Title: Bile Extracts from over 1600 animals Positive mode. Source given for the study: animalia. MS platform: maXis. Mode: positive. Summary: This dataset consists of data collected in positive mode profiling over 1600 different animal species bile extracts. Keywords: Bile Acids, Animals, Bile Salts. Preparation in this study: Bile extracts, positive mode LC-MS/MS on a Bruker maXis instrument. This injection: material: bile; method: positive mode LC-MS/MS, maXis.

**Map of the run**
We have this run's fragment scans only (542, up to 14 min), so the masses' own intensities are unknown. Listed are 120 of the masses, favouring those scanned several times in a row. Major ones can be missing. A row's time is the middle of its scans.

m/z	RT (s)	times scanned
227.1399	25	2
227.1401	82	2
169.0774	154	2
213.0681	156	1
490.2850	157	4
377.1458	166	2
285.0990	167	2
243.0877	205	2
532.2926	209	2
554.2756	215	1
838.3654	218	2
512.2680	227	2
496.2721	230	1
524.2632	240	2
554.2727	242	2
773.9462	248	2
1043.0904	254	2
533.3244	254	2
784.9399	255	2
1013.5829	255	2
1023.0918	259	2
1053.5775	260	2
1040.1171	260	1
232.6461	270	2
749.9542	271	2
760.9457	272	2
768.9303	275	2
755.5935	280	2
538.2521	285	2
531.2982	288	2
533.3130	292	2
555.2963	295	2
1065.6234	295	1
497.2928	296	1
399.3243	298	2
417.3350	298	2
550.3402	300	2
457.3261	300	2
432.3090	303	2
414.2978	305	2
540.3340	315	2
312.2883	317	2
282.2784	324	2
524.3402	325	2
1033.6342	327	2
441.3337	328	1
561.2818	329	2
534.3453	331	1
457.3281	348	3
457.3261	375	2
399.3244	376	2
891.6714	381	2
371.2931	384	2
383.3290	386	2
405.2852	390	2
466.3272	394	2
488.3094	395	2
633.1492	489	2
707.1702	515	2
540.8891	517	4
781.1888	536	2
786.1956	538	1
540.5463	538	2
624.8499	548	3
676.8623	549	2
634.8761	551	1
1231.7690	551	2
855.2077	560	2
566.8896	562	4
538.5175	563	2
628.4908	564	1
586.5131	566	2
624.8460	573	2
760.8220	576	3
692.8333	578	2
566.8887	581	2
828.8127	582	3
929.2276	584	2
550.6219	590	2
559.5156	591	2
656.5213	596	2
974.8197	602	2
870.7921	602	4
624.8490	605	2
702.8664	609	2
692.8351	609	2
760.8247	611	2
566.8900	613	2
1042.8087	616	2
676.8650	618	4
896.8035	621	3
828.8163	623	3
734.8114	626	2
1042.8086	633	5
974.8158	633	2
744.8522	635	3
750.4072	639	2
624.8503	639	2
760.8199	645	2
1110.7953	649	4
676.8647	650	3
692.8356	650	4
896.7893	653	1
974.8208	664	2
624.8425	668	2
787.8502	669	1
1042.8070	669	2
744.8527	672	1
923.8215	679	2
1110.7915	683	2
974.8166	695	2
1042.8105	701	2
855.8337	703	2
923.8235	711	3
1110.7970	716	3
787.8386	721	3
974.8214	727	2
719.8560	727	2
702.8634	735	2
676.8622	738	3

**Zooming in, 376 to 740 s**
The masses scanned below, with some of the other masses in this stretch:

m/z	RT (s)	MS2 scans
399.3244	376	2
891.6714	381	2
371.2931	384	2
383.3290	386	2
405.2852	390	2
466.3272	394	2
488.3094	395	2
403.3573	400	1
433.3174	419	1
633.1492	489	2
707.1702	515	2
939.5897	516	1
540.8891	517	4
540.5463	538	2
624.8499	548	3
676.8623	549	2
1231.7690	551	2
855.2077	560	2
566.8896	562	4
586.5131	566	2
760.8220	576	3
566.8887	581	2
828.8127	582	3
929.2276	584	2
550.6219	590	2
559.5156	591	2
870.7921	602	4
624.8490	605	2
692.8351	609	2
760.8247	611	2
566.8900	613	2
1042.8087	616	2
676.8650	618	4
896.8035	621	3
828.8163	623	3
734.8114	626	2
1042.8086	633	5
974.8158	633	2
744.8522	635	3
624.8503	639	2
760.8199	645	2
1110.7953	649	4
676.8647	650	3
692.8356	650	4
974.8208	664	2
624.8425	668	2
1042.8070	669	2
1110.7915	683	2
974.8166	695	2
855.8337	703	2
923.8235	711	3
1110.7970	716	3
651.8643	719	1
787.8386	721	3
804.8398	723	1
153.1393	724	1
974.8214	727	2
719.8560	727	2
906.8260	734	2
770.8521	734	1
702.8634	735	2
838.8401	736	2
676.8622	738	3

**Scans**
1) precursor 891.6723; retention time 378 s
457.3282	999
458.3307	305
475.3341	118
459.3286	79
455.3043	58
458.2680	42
Best ion formula, uncertain: C54H92NaO8+. Confidence 0.73. Class: Steroids and steroid derivatives.
Fragment ions:
  m/z 457.3282 C27H46NaO4+
  m/z 455.3043 C25H43O7+

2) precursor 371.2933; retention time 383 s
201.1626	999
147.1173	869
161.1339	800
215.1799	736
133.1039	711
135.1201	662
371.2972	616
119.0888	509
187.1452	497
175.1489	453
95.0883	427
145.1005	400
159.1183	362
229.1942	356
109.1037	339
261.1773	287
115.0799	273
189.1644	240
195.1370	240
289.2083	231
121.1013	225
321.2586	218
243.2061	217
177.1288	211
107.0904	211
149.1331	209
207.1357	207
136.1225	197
[M+H-2H2O]+ of C25H42O4; probably Methyl Deoxycholate, COC(=O)CCC(C)C1CCC2C3CCC4CC(O)CCC4(C)C3CC(O)C12C or a near isomer. Confidence 0.80. Class: Steroids and steroid derivatives.
Fragment ions:
  m/z 371.2972 C25H39O2+ (precursor)
  m/z 321.2586 C24H33+
  m/z 229.1942 C17H25+
  m/z 215.1799 C16H23+
  m/z 201.1626 C15H21+
  m/z 195.1370 C12H19O2+
  m/z 189.1644 C14H21+
  m/z 177.1288 C12H17O+
  m/z 175.1489 C13H19+
  m/z 161.1339 C12H17+
  m/z 159.1183 C12H15+
  m/z 149.1331 C11H17+
  m/z 147.1173 C11H15+
  m/z 145.1005 C11H13+
  m/z 121.1013 C9H13+
Ranked candidates:
  Methyl Deoxycholate, COC(=O)CCC(C)C1CCC2C3CCC4CC(O)CCC4(C)C3CC(O)C12C as [M+H-2H2O]+, p=0.46
  COC(=O)CCC(C)C1CCC2C3C(O)CC4CC(O)CCC4(C)C3CCC12C as [M+H-2H2O]+, p=0.06
  COC(=O)CCC(C)C1CCC2C3CCC4C=CCCC4(C)C3CC(O)C12C as [M+H-H2O]+, p=0.05
  COC(=O)CCC(C)C1CCC2C3CCC4CC(O)CCC4(C)C3C(O)CC12C as [M+H-2H2O]+, p=0.05
  CC(CCC(=O)O)C1(C)CCC2C3C(O)CC4CC(O)CCC4(C)C3CCC21C as [M+H-2H2O]+, p=0.03
  something else, p=0.35

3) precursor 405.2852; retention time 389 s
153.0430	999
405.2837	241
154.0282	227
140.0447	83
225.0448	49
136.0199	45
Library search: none. Formula candidates: C22H37N4O3+, score 0.19. Small ions: 140.0447 C5H6N3O2+.

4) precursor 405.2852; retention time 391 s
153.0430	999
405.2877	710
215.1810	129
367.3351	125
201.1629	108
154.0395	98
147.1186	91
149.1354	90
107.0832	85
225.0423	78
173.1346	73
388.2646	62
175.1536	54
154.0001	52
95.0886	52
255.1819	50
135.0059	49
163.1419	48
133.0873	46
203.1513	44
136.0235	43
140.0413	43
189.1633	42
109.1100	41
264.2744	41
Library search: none. Formula candidates: C22H37N4O3+, score 0.09.

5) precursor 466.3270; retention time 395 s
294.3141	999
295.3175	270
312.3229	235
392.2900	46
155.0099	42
Composition C23H49NO6P+; not identified further. A better scan would help confirm this. Confidence 0.95.
Fragment ions:
  m/z 392.2900 C20H43NO4P+ (C3H6O2 lost)
  m/z 294.3141 C20H40N+
  m/z 155.0099 C3H8O5P+

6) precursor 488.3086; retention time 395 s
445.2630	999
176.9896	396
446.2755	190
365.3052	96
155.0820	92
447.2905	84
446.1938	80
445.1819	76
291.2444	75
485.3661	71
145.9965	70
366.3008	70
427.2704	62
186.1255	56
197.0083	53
Composition C23H48NNaO6P+; not identified further. Much of the strong signal is not assigned to this ion.

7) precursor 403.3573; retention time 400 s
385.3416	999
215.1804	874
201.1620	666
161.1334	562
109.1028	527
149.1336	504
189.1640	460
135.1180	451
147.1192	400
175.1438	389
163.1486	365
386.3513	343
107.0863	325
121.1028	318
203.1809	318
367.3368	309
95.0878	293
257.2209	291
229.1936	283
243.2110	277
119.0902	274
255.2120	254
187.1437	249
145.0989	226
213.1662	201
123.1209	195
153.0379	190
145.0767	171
Composition C27H47O2+; not identified further.

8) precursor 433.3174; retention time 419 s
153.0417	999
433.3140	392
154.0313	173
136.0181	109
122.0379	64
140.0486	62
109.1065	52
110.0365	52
Best ion formula, uncertain: C26H42NO4+. The selected precursor is its M+1 isotope peak. Confidence 0.52.

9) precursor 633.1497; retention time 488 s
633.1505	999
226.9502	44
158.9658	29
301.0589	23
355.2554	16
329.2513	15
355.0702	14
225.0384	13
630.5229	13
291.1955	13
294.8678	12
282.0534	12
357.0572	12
Reads as siloxane background ion. A better scan would help confirm this. Confidence 0.93.

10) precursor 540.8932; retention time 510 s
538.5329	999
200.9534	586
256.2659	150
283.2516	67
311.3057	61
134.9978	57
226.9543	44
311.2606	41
Reads as inorganic or metal-containing ion. Confidence 0.80.

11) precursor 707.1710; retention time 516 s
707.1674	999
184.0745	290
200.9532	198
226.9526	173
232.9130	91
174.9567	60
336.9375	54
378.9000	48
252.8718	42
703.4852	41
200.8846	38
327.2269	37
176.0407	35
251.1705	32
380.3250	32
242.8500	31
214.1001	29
Reads as siloxane background ion. A better scan would help confirm this. Confidence 0.93.

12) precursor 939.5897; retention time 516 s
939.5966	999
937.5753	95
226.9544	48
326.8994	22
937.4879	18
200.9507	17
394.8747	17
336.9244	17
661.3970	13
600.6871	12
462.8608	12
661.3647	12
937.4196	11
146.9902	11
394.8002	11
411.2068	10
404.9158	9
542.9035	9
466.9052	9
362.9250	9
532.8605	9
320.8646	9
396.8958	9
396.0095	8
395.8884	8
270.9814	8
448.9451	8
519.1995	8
Best ion formula, uncertain: C51H88O13P+. A better scan would help confirm this.

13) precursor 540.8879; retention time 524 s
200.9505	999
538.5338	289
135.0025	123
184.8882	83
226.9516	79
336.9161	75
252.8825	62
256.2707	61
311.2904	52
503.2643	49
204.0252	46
Reads as inorganic or metal-containing ion. Confidence 0.80.

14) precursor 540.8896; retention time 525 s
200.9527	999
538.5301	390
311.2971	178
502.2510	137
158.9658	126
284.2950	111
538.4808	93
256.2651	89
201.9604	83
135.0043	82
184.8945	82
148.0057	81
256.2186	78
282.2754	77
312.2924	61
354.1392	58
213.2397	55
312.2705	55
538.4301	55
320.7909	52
Reads as inorganic or metal-containing ion. A better scan would help confirm this. Confidence 0.78.

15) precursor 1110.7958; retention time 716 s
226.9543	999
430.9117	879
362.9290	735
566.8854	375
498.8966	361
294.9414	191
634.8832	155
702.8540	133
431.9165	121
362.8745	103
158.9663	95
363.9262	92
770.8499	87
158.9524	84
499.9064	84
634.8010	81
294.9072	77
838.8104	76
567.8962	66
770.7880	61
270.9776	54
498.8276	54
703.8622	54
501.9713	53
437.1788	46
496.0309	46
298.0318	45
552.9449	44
Reads as salt cluster ion (C16H12O28F6Na15+). Confidence 0.90.

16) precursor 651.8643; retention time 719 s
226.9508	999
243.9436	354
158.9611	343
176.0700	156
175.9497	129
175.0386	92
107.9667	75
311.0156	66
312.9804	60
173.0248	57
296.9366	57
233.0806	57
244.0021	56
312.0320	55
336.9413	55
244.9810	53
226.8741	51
Reads as inorganic or metal-containing ion. Confidence 0.80.

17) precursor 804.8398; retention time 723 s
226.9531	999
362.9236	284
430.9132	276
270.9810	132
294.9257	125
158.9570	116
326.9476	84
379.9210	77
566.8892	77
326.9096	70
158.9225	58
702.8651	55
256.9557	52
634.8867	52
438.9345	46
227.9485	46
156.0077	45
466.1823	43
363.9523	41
Reads as salt cluster ion (C11H9O19F6Na9K+). A better scan would help confirm this. Confidence 0.67.

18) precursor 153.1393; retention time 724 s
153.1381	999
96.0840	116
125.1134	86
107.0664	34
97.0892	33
Best ion formula, uncertain: C9H17N2+.

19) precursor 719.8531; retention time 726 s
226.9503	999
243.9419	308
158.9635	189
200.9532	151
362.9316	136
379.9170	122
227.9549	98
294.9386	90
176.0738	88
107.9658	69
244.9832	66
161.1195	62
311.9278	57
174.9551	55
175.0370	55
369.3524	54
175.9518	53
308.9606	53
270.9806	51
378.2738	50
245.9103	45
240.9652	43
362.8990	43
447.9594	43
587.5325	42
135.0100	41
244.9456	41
Reads as salt cluster ion (C9H9NO21Na11+). A better scan would help confirm this. Confidence 0.80.

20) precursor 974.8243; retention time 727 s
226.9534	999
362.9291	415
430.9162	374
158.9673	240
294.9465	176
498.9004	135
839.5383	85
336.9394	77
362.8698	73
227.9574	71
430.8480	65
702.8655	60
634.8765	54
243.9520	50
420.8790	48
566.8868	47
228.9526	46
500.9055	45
Best ion formula, uncertain: C63H108NO6+. A better scan would help confirm this. Much of the strong signal is not assigned to this ion.

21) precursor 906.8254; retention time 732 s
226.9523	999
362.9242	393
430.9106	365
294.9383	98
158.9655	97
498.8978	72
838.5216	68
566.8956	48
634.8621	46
Reads as salt cluster ion. Confidence 0.90.

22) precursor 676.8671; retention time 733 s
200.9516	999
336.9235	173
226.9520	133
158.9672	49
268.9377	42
Reads as inorganic or metal-containing ion. Confidence 0.80.

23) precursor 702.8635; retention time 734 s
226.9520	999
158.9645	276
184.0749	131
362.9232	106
Reads as salt cluster ion. A better scan would help confirm this. Confidence 0.68.

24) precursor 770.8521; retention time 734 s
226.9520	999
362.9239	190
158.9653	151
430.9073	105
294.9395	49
Reads as salt cluster ion. A better scan would help confirm this. Confidence 0.88.

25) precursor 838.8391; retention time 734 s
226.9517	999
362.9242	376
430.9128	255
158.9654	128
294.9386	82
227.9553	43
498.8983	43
Reads as salt cluster ion. Confidence 0.89.

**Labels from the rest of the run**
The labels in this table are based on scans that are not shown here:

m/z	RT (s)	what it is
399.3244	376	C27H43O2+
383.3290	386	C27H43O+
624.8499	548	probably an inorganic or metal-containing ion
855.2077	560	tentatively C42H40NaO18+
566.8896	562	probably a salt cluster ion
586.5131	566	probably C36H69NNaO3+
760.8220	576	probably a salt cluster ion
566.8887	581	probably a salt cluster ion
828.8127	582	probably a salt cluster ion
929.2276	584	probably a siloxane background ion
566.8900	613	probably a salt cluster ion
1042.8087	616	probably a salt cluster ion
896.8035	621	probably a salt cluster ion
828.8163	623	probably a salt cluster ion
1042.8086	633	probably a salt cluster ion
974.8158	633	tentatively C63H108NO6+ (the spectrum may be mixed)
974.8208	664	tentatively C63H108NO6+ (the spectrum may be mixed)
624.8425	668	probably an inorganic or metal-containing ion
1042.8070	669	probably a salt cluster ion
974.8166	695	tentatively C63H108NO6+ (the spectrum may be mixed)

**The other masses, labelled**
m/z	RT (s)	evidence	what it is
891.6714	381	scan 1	tentatively C54H92NaO8+
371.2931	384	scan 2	likely Methyl Deoxycholate or an isomer, C25H42O4 [M+H-2H2O]+
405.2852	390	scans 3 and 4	unlabelled
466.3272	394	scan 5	probably C23H49NO6P+
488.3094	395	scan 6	probably C23H48NNaO6P+ (the spectrum may be mixed)
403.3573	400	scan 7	probably C27H47O2+
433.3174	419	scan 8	perhaps an isotope peak of C26H42NO4+
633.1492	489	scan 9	probably a siloxane background ion
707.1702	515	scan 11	probably a siloxane background ion
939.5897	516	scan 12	tentatively C51H88O13P+
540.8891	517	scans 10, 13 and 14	probably an inorganic or metal-containing ion
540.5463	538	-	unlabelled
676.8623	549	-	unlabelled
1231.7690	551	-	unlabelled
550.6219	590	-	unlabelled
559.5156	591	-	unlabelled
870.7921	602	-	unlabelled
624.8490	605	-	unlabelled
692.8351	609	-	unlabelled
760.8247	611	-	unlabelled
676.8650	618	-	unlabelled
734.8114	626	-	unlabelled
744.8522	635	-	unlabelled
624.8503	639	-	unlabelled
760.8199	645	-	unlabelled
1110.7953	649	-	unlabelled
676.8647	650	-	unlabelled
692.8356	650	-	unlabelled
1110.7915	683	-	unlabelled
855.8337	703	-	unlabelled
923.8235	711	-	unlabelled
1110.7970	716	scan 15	probably a salt cluster ion
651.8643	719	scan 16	probably an inorganic or metal-containing ion
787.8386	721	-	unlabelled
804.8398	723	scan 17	probably a salt cluster ion
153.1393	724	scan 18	tentatively C9H17N2+
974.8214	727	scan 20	tentatively C63H108NO6+ (the spectrum may be mixed)
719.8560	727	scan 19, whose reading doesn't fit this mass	unlabelled
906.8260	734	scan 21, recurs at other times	probably a salt cluster ion (perhaps background, or a peak's tail)
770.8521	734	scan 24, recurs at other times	probably a salt cluster ion (perhaps background, or a peak's tail)
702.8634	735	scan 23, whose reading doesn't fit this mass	unlabelled
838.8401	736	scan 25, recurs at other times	probably a salt cluster ion (perhaps background, or a peak's tail)
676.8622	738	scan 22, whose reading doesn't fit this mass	unlabelled